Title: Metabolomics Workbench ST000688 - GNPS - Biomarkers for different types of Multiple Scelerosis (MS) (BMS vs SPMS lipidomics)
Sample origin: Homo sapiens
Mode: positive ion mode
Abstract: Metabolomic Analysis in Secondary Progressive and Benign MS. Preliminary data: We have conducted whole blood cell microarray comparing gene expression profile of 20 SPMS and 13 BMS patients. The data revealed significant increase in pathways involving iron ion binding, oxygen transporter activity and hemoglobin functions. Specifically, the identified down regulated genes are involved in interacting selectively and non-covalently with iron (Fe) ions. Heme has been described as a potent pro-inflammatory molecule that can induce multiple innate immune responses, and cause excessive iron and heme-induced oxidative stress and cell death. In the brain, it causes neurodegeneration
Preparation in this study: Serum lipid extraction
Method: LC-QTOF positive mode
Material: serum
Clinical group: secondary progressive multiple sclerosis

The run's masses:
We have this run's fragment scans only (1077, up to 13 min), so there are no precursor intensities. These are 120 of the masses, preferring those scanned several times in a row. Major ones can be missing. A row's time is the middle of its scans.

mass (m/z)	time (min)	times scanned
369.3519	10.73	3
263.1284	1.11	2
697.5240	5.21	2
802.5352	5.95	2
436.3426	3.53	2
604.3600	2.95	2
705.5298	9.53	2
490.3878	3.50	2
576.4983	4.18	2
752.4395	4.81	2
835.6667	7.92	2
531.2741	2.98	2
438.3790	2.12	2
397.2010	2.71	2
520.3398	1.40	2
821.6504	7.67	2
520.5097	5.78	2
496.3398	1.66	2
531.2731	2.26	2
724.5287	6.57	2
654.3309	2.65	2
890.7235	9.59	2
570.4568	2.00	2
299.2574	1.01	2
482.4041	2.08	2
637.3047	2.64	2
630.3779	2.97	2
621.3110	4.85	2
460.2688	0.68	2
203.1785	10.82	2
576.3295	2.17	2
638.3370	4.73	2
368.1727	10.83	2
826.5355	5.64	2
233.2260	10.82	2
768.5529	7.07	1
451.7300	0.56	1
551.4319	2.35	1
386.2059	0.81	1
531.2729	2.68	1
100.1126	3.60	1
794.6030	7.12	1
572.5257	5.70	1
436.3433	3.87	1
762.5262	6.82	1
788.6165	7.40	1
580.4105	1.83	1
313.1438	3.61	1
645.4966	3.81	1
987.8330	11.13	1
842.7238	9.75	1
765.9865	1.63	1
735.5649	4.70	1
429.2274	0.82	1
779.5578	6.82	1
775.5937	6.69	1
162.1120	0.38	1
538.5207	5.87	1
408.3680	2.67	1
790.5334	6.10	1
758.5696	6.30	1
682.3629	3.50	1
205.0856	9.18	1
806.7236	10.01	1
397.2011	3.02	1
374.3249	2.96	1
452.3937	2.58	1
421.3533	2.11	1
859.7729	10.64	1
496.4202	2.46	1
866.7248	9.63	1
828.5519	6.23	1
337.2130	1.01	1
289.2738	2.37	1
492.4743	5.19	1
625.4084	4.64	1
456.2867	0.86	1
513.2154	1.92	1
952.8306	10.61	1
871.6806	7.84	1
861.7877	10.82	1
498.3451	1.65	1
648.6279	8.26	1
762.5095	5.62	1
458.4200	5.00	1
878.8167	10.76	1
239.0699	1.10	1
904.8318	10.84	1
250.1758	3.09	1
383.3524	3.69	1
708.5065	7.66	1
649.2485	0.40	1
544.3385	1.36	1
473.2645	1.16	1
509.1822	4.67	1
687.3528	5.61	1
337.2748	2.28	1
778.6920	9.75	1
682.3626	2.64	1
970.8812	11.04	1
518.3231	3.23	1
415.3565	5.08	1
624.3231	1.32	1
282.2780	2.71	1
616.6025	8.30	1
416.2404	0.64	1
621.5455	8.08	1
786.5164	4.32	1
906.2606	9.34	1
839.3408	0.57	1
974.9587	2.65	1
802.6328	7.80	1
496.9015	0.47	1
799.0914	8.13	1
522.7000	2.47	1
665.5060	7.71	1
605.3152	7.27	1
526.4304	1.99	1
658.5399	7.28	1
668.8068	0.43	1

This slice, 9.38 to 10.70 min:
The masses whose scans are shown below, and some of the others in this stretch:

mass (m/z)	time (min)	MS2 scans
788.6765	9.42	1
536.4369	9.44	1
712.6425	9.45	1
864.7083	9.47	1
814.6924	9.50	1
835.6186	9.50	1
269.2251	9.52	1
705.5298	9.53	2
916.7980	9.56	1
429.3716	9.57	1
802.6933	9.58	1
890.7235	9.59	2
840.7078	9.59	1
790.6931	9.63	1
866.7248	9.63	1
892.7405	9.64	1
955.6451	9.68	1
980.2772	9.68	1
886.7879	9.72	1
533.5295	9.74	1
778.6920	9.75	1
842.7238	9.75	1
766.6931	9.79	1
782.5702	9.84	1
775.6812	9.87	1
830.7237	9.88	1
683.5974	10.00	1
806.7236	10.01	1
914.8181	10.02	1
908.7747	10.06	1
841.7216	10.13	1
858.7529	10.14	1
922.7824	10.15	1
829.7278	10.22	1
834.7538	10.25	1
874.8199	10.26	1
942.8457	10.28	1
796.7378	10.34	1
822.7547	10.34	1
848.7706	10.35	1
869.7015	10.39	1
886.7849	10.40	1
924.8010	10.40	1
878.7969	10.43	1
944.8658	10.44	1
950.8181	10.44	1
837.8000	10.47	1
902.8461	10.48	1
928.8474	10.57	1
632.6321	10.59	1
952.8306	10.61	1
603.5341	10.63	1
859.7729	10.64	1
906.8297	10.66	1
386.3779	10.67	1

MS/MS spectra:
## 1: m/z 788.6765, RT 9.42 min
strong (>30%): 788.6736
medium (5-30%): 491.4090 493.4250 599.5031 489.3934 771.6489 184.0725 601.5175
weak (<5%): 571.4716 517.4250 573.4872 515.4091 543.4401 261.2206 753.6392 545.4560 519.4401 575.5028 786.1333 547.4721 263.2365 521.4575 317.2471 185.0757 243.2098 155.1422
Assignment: triacylglycerol; TG 46:4; C49H86O6; [M+NH4]+.
Peak formulas, by exact mass: m/z 261.2206 C18H29O+ | m/z 489.3934 C31H53O4+ | m/z 491.4090 C31H55O4+ | m/z 493.4250 C31H57O4+ | m/z 515.4091 C33H55O4+ | m/z 517.4250 C33H57O4+ | m/z 519.4401 C33H59O4+ | m/z 543.4401 C35H59O4+ | m/z 545.4560 C35H61O4+ | m/z 571.4716 C37H63O4+ | m/z 573.4872 C37H65O4+ | m/z 575.5028 C37H67O4+ | m/z 599.5031 C39H67O4+ (loss of C10H23NO2) | m/z 601.5175 C39H69O4+ (loss of C10H21NO2) | m/z 753.6392 C49H85O5+ (loss of H2O + NH3) | m/z 771.6489 C49H87O6+ (loss of NH3) | m/z 788.6736 C49H90NO6+ precursor

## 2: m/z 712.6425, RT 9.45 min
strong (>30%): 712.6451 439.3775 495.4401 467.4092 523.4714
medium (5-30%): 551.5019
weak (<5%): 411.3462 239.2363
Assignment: Level 3: TG 40:0 | C43H82O6 | [M+NH4]+.
Peak formulas, by exact mass: m/z 439.3775 C27H51O4+ | m/z 467.4092 C29H55O4+ | m/z 495.4401 C31H59O4+ | m/z 523.4714 C33H63O4+ (loss of C10H23NO2) | m/z 551.5019 C35H67O4+ (loss of C8H19NO2) | m/z 712.6451 C43H86NO6+ precursor

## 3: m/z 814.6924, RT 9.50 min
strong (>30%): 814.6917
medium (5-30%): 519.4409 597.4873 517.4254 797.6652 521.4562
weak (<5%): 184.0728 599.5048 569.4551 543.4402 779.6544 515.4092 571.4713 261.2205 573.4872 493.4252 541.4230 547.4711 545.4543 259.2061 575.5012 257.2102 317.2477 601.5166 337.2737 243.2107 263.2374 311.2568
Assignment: Level 3: TG 48:5 | C51H88O6 | [M+NH4]+.
Peak formulas, by exact mass: m/z 259.2061 C18H27O+ | m/z 261.2205 C18H29O+ | m/z 493.4252 C31H57O4+ | m/z 515.4092 C33H55O4+ | m/z 517.4254 C33H57O4+ | m/z 519.4409 C33H59O4+ | m/z 521.4562 C33H61O4+ | m/z 541.4230 C35H57O4+ | m/z 543.4402 C35H59O4+ | m/z 545.4543 C35H61O4+ | m/z 547.4711 C35H63O4+ | m/z 569.4551 C37H61O4+ | m/z 571.4713 C37H63O4+ | m/z 573.4872 C37H65O4+ | m/z 597.4873 C39H65O4+ | m/z 599.5048 C39H67O4+ | m/z 779.6544 C51H87O5+ (loss of H2O + NH3) | m/z 797.6652 C51H89O6+ (loss of NH3) | m/z 814.6917 C51H92NO6+ precursor

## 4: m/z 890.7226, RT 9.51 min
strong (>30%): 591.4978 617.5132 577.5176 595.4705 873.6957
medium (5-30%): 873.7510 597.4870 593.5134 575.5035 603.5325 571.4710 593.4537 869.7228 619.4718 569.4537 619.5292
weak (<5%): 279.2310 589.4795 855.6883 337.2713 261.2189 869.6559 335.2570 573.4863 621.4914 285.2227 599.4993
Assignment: triacylglycerol; TG 54:9; C57H92O6; [M+NH4]+. Only the total of carbons and double bonds is known.
Peak formulas, by exact mass: m/z 279.2310 C18H31O2+ | m/z 569.4537 C37H61O4+ | m/z 571.4710 C37H63O4+ | m/z 575.5035 C37H67O4+ | m/z 577.5176 C37H69O4+ | m/z 589.4795 C37H65O5+ | m/z 591.4978 C37H67O5+ | m/z 593.4537 C39H61O4+ | m/z 593.5134 C37H69O5+ | m/z 595.4705 C39H63O4+ | m/z 597.4870 C39H65O4+ | m/z 603.5325 C39H71O4+ | m/z 617.5132 C39H69O5+ | m/z 619.4718 C41H63O4+ | m/z 619.5292 C39H71O5+ | m/z 873.6957 C57H93O6+ (loss of NH3)

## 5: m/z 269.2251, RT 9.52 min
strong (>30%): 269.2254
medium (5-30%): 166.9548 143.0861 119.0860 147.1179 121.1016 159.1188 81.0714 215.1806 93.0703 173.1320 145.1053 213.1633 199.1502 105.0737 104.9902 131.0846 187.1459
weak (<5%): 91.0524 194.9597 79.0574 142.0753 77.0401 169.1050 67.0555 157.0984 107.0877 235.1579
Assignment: Mass differences fit C4H8 to 213.1633. Low-mass fragments fit 173.1320 C13H17+, 143.0861 C11H11+, 131.0846 C10H11+, 121.1016 C9H13+, 119.0860 C9H11+, 93.0703 C7H9+.

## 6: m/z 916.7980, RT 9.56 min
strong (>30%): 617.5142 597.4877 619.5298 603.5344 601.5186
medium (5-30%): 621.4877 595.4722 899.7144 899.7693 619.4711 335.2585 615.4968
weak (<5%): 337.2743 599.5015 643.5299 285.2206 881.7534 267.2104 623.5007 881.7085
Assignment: Ion C57H106NO7+, likely [M+NH4]+ of C57H102O7; structure open. Estimated probability 0.97. Likely class: Glycerolipids.
Peak formulas, by exact mass: m/z 335.2585 C21H35O3+ | m/z 601.5186 C39H69O4+ | m/z 603.5344 C39H71O4+ | m/z 615.4968 C39H67O5+ | m/z 617.5142 C39H69O5+ | m/z 619.5298 C39H71O5+ | m/z 899.7693 C57H103O7+ (loss of NH3)

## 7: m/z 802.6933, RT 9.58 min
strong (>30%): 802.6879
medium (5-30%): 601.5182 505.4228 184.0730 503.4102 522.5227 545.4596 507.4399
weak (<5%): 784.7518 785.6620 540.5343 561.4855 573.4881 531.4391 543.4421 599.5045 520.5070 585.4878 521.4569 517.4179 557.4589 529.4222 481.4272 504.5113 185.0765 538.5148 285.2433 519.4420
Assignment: Precursor ion composition C50H92NO6+; no structure assigned.
Peak formulas, by exact mass: m/z 285.2433 C17H33O3+ | m/z 503.4102 C32H55O4+ | m/z 504.5113 C34H66NO+ | m/z 505.4228 C32H57O4+ | m/z 507.4399 C32H59O4+ | m/z 519.4420 C33H59O4+ | m/z 520.5070 C34H66NO2+ | m/z 521.4569 C33H61O4+ | m/z 522.5227 C34H68NO2+ | m/z 529.4222 C34H57O4+ | m/z 531.4391 C34H59O4+ | m/z 540.5343 C34H70NO3+ | m/z 543.4421 C35H59O4+ | m/z 557.4589 C36H61O4+ | m/z 561.4855 C36H65O4+ | m/z 573.4881 C37H65O4+ | m/z 585.4878 C38H65O4+ | m/z 599.5045 C39H67O4+ | m/z 601.5182 C39H69O4+ | m/z 785.6620 C50H89O6+ (loss of NH3) | m/z 802.6879 C50H92NO6+ precursor

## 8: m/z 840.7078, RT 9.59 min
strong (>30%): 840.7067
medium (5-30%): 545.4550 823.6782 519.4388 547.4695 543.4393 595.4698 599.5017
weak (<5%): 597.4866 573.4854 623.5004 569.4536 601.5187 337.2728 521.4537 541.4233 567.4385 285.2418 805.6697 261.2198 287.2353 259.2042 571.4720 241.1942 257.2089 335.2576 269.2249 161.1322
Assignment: Level 3: TG 50:6 | C53H90O6 | [M+NH4]+.
Peak formulas, by exact mass: m/z 241.1942 C18H25+ | m/z 259.2042 C18H27O+ | m/z 261.2198 C18H29O+ | m/z 269.2249 C20H29+ | m/z 285.2418 C17H33O3+ | m/z 287.2353 C20H31O+ | m/z 335.2576 C21H35O3+ | m/z 337.2728 C21H37O3+ | m/z 519.4388 C33H59O4+ | m/z 521.4537 C33H61O4+ | m/z 541.4233 C35H57O4+ | m/z 543.4393 C35H59O4+ | m/z 545.4550 C35H61O4+ | m/z 547.4695 C35H63O4+ | m/z 567.4385 C37H59O4+ | m/z 569.4536 C37H61O4+ | m/z 571.4720 C37H63O4+ | m/z 573.4854 C37H65O4+ | m/z 595.4698 C39H63O4+ | m/z 597.4866 C39H65O4+ | m/z 599.5017 C39H67O4+ | m/z 601.5187 C39H69O4+ | m/z 623.5004 C41H67O4+ | m/z 805.6697 C53H89O5+ (loss of H2O + NH3) | m/z 823.6782 C53H91O6+ (loss of NH3) | m/z 840.7067 C53H94NO6+ precursor

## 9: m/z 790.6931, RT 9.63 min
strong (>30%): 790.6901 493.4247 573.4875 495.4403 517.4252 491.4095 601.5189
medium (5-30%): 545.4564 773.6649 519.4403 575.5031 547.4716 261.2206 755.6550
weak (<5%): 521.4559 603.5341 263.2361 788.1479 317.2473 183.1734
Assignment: triacylglycerol; TG 46:3; C49H88O6; [M+NH4]+.
Peak formulas, by exact mass: m/z 261.2206 C18H29O+ | m/z 263.2361 C18H31O+ | m/z 491.4095 C31H55O4+ | m/z 493.4247 C31H57O4+ | m/z 495.4403 C31H59O4+ | m/z 517.4252 C33H57O4+ | m/z 519.4403 C33H59O4+ | m/z 521.4559 C33H61O4+ | m/z 545.4564 C35H61O4+ | m/z 547.4716 C35H63O4+ | m/z 573.4875 C37H65O4+ | m/z 575.5031 C37H67O4+ | m/z 601.5189 C39H69O4+ (loss of C10H23NO2) | m/z 603.5341 C39H71O4+ (loss of C10H21NO2) | m/z 755.6550 C49H87O5+ (loss of H2O + NH3) | m/z 773.6649 C49H89O6+ (loss of NH3) | m/z 790.6901 C49H92NO6+ precursor

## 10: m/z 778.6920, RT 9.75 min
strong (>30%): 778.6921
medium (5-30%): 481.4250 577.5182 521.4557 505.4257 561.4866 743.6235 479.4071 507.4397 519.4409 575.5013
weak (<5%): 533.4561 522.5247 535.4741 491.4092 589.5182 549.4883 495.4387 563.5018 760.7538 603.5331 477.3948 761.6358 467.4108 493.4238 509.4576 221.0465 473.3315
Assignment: Ion formula C48H92NO6+; adduct and structure open. Estimated probability 1.00. Likely class: Glycerolipids.
Peak formulas, by exact mass: m/z 467.4108 C29H55O4+ | m/z 477.3948 C30H53O4+ | m/z 479.4071 C30H55O4+ | m/z 481.4250 C30H57O4+ | m/z 491.4092 C31H55O4+ | m/z 493.4238 C31H57O4+ | m/z 495.4387 C31H59O4+ | m/z 505.4257 C32H57O4+ | m/z 507.4397 C32H59O4+ | m/z 509.4576 C32H61O4+ | m/z 519.4409 C33H59O4+ | m/z 521.4557 C33H61O4+ | m/z 522.5247 C34H68NO2+ | m/z 533.4561 C34H61O4+ | m/z 535.4741 C34H63O4+ | m/z 549.4883 C35H65O4+ | m/z 561.4866 C36H65O4+ | m/z 563.5018 C36H67O4+ | m/z 575.5013 C37H67O4+ | m/z 577.5182 C37H69O4+ | m/z 589.5182 C38H69O4+ (loss of C10H23NO2) | m/z 603.5331 C39H71O4+ (loss of C9H21NO2) | m/z 778.6921 C48H92NO6+ precursor

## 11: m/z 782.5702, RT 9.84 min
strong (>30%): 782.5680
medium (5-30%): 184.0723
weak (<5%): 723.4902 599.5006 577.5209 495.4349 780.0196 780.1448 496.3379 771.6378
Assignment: Ion formula C42H82NNaO8P+; adduct and structure open. Estimated probability 0.97. Likely class: Glycerophospholipids.
Peak formulas, by exact mass: m/z 723.4902 C39H73NaO8P+ (loss of C3H9N) | m/z 782.5680 C42H82NNaO8P+ precursor

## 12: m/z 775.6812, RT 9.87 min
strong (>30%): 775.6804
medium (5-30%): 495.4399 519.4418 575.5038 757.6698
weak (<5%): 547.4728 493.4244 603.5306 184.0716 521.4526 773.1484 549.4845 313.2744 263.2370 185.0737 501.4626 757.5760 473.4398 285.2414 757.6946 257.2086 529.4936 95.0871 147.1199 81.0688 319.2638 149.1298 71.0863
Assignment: Ion C49H91O6+, likely [M+H]+ of C49H90O6; structure open. Estimated probability 0.97. Likely class: Glycerolipids.
Peak formulas, by exact mass: m/z 81.0688 C6H9+ | m/z 263.2370 C18H31O+ | m/z 285.2414 C17H33O3+ | m/z 313.2744 C19H37O3+ | m/z 319.2638 C21H35O2+ | m/z 493.4244 C31H57O4+ | m/z 495.4399 C31H59O4+ | m/z 519.4418 C33H59O4+ | m/z 521.4526 C33H61O4+ | m/z 547.4728 C35H63O4+ | m/z 549.4845 C35H65O4+ | m/z 575.5038 C37H67O4+ | m/z 603.5306 C39H71O4+ (loss of C10H20O2) | m/z 757.6698 C49H89O5+ (loss of H2O) | m/z 775.6804 C49H91O6+ precursor

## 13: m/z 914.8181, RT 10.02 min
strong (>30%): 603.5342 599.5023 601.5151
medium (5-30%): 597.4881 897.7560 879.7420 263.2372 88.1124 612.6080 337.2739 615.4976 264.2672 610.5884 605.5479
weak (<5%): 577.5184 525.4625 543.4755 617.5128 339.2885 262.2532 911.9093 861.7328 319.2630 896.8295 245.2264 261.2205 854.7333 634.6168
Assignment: Ion C58H108NO6+, likely [M+NH4]+ of C58H104O6; structure open. Estimated probability 0.92. Likely class: Glycerolipids. This scan alone may not settle the call.
Peak formulas, by exact mass: m/z 263.2372 C18H31O+ | m/z 264.2672 C18H34N+ | m/z 337.2739 C21H37O3+ | m/z 577.5184 C37H69O4+ | m/z 599.5023 C39H67O4+ | m/z 601.5151 C39H69O4+ | m/z 603.5342 C39H71O4+ | m/z 605.5479 C39H73O4+ | m/z 612.6080 C42H78NO+ | m/z 615.4976 C39H67O5+

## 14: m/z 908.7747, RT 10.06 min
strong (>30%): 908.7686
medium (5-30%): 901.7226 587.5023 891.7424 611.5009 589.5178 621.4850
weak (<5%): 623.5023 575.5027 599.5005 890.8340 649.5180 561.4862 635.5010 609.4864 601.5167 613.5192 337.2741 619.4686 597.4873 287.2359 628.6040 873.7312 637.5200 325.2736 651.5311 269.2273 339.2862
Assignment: [M+NH4]+ of TG 55:7, C58H98O6 (rule-based lipid annotation).
Peak formulas, by exact mass: m/z 269.2273 C20H29+ | m/z 287.2359 C20H31O+ | m/z 325.2736 C20H37O3+ | m/z 337.2741 C21H37O3+ | m/z 561.4862 C36H65O4+ | m/z 575.5027 C37H67O4+ | m/z 587.5023 C38H67O4+ | m/z 589.5178 C38H69O4+ | m/z 597.4873 C39H65O4+ | m/z 599.5005 C39H67O4+ | m/z 601.5167 C39H69O4+ | m/z 609.4864 C40H65O4+ | m/z 611.5009 C40H67O4+ | m/z 613.5192 C40H69O4+ | m/z 621.4850 C41H65O4+ | m/z 623.5023 C41H67O4+ | m/z 628.6040 C42H78NO2+ | m/z 635.5010 C42H67O4+ | m/z 637.5200 C42H69O4+ | m/z 649.5180 C43H69O4+ | m/z 651.5311 C43H71O4+ | m/z 873.7312 C58H97O5+ (loss of H2O + NH3) | m/z 891.7424 C58H99O6+ (loss of NH3) | m/z 908.7686 C58H102NO6+ precursor

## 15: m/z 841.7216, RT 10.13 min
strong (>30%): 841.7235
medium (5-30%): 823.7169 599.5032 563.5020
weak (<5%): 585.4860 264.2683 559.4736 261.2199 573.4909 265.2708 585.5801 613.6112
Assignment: Ion formula probably C54H97O6+.
Peak formulas, by exact mass: m/z 261.2199 C18H29O+ | m/z 559.4736 C36H63O4+ | m/z 563.5020 C36H67O4+ | m/z 573.4909 C37H65O4+ | m/z 585.4860 C38H65O4+ | m/z 585.5801 C37H77O4+ | m/z 599.5032 C39H67O4+ | m/z 613.6112 C39H81O4+ | m/z 823.7169 C54H95O5+ (loss of H2O) | m/z 841.7235 C54H97O6+ precursor

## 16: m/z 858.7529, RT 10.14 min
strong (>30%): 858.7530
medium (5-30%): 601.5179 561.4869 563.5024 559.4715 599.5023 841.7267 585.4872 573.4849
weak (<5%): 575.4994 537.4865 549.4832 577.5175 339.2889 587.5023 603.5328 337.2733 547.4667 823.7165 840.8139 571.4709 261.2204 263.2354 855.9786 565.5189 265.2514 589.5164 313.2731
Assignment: Level 3: TG 51:4 | C54H96O6 | [M+NH4]+.
Peak formulas, by exact mass: m/z 261.2204 C18H29O+ | m/z 337.2733 C21H37O3+ | m/z 339.2889 C21H39O3+ | m/z 537.4865 C34H65O4+ | m/z 559.4715 C36H63O4+ | m/z 561.4869 C36H65O4+ | m/z 563.5024 C36H67O4+ | m/z 571.4709 C37H63O4+ | m/z 573.4849 C37H65O4+ | m/z 575.4994 C37H67O4+ | m/z 577.5175 C37H69O4+ | m/z 585.4872 C38H65O4+ | m/z 587.5023 C38H67O4+ | m/z 599.5023 C39H67O4+ | m/z 601.5179 C39H69O4+ | m/z 603.5328 C39H71O4+ | m/z 823.7165 C54H95O5+ (loss of H2O + NH3) | m/z 841.7267 C54H97O6+ (loss of NH3) | m/z 858.7530 C54H100NO6+ precursor

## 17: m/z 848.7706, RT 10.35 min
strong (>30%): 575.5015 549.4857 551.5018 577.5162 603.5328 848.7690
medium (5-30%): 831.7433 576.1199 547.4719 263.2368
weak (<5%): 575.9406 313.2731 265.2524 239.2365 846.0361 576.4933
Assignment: [M+NH4]+ of TG 50:2, C53H98O6 (rule-based lipid annotation).
Peak formulas, by exact mass: m/z 239.2365 C16H31O+ | m/z 263.2368 C18H31O+ | m/z 265.2524 C18H33O+ | m/z 313.2731 C19H37O3+ | m/z 547.4719 C35H63O4+ | m/z 549.4857 C35H65O4+ | m/z 551.5018 C35H67O4+ | m/z 575.5015 C37H67O4+ | m/z 577.5162 C37H69O4+ | m/z 603.5328 C39H71O4+ | m/z 831.7433 C53H99O6+ (loss of NH3) | m/z 848.7690 C53H102NO6+ precursor

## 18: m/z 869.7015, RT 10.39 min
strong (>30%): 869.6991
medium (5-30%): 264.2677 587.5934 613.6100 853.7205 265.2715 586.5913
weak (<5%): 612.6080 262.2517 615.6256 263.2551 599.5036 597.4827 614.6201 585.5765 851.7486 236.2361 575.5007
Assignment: Comes out with scan 17, and together they fit one molecule, C53H98O6, as [M+NH4]+ there and [M+K]+ here. That would make the ion C53H98KO6+.

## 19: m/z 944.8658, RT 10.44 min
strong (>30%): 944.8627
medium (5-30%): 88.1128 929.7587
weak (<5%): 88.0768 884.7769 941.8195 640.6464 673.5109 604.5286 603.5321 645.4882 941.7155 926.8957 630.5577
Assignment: Ion formula probably C60H114NO6+. This scan alone may not settle the call. Estimated probability 0.74.

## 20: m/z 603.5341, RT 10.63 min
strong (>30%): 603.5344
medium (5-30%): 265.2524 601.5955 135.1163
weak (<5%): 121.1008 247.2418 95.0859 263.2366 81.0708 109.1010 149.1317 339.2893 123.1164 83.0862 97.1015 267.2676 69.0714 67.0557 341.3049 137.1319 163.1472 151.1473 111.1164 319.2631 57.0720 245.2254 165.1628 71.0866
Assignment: Ion C39H71O4+, likely [M+H-H2O]+ of C39H72O5; structure open. Estimated probability 0.91. Likely class: Glycerolipids.
Peak formulas, by exact mass: m/z 81.0708 C6H9+ | m/z 83.0862 C6H11+ | m/z 95.0859 C7H11+ | m/z 97.1015 C7H13+ | m/z 109.1010 C8H13+ | m/z 111.1164 C8H15+ | m/z 121.1008 C9H13+ | m/z 123.1164 C9H15+ | m/z 135.1163 C10H15+ | m/z 137.1319 C10H17+ | m/z 149.1317 C11H17+ | m/z 151.1473 C11H19+ | m/z 163.1472 C12H19+ | m/z 165.1628 C12H21+ | m/z 245.2254 C18H29+ | m/z 247.2418 C18H31+ | m/z 263.2366 C18H31O+ | m/z 265.2524 C18H33O+ | m/z 267.2676 C18H35O+ | m/z 319.2631 C21H35O2+ | m/z 339.2893 C21H39O3+ | m/z 341.3049 C21H41O3+ | m/z 603.5344 C39H71O4+ precursor

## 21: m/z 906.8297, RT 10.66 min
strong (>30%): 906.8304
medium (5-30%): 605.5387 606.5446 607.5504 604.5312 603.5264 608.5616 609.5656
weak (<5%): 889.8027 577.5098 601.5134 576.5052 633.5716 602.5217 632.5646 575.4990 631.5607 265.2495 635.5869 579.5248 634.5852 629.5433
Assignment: Mass differences fit NH3 to 889.8027. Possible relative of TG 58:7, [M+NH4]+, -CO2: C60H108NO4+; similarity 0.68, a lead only.

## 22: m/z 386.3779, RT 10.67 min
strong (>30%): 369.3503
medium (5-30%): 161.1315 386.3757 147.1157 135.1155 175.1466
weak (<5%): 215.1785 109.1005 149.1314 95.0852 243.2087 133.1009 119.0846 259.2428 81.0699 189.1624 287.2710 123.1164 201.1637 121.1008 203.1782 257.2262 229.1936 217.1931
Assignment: Ion formula C27H48N+; adduct and structure open. Estimated probability 1.00. Likely class: Steroids and steroid derivatives.
Peak formulas, by exact mass: m/z 109.1005 C8H13+ | m/z 161.1315 C12H17+ | m/z 215.1785 C16H23+ (loss of C11H25N) | m/z 369.3503 C27H45+ (loss of NH3) | m/z 386.3757 C27H48N+ precursor

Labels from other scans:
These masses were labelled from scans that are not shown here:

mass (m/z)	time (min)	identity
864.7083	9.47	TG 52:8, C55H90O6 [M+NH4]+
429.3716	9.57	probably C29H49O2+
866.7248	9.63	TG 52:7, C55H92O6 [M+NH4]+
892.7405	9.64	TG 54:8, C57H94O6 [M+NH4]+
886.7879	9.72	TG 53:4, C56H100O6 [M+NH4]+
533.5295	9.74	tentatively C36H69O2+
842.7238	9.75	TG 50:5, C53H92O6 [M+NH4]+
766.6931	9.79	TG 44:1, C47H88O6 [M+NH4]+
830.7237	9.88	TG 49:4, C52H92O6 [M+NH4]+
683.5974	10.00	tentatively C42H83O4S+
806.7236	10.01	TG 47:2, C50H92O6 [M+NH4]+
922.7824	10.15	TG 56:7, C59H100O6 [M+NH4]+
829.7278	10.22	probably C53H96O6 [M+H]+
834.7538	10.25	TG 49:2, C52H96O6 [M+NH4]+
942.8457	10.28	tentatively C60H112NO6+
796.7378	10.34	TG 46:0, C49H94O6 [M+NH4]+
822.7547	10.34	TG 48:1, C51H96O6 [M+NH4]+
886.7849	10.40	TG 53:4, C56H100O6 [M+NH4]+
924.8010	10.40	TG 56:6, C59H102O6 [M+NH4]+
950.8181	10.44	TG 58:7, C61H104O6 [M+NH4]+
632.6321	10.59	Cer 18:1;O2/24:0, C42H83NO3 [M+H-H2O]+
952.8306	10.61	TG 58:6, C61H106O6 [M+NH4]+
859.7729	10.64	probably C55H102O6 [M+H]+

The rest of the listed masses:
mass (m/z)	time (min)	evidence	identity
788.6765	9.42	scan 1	TG 46:4, C49H86O6 [M+NH4]+
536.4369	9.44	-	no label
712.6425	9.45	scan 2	TG 40:0, C43H82O6 [M+NH4]+
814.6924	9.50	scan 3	TG 48:5, C51H88O6 [M+NH4]+
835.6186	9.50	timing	probably [M+K]+ of the molecule that gives 814.6924 (TG 48:5)
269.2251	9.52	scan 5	no label
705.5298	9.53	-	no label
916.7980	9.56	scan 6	probably C57H102O7 [M+NH4]+
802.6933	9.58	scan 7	C50H92NO6+
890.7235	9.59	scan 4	TG 54:9, C57H92O6 [M+NH4]+
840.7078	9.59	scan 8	TG 50:6, C53H90O6 [M+NH4]+
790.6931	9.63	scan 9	TG 46:3, C49H88O6 [M+NH4]+
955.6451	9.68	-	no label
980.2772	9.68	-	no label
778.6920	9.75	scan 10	C48H92NO6+
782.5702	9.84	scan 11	C42H82NNaO8P+
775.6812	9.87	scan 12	probably C49H90O6 [M+H]+
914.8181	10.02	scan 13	probably C58H104O6 [M+NH4]+
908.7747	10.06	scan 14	TG 55:7, C58H98O6 [M+NH4]+
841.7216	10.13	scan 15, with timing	probably [M+H]+ of the molecule that gives 858.7529 (TG 51:4)
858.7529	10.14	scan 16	TG 51:4, C54H96O6 [M+NH4]+
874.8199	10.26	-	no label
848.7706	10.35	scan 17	TG 50:2, C53H98O6 [M+NH4]+
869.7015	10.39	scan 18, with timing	probably [M+K]+ of the molecule that gives 848.7706 (TG 50:2)
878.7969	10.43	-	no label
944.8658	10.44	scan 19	tentatively C60H114NO6+
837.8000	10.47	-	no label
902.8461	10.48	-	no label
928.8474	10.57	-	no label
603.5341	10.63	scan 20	probably C39H72O5 [M+H-H2O]+
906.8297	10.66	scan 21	no label
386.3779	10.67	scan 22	C27H48N+

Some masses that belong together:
- At 9.50 min, 2 masses probably come from one molecule, TG 48:5 (C51H88O6): 814.6924 [M+NH4]+ and 835.6186 [M+K]+.
- At 10.14 min, 2 masses probably come from one molecule, TG 51:4 (C54H96O6): 858.7529 [M+NH4]+ and 841.7216 [M+H]+.
- At 10.35 min, 2 masses probably come from one molecule, TG 50:2 (C53H98O6): 848.7706 [M+NH4]+ and 869.7015 [M+K]+.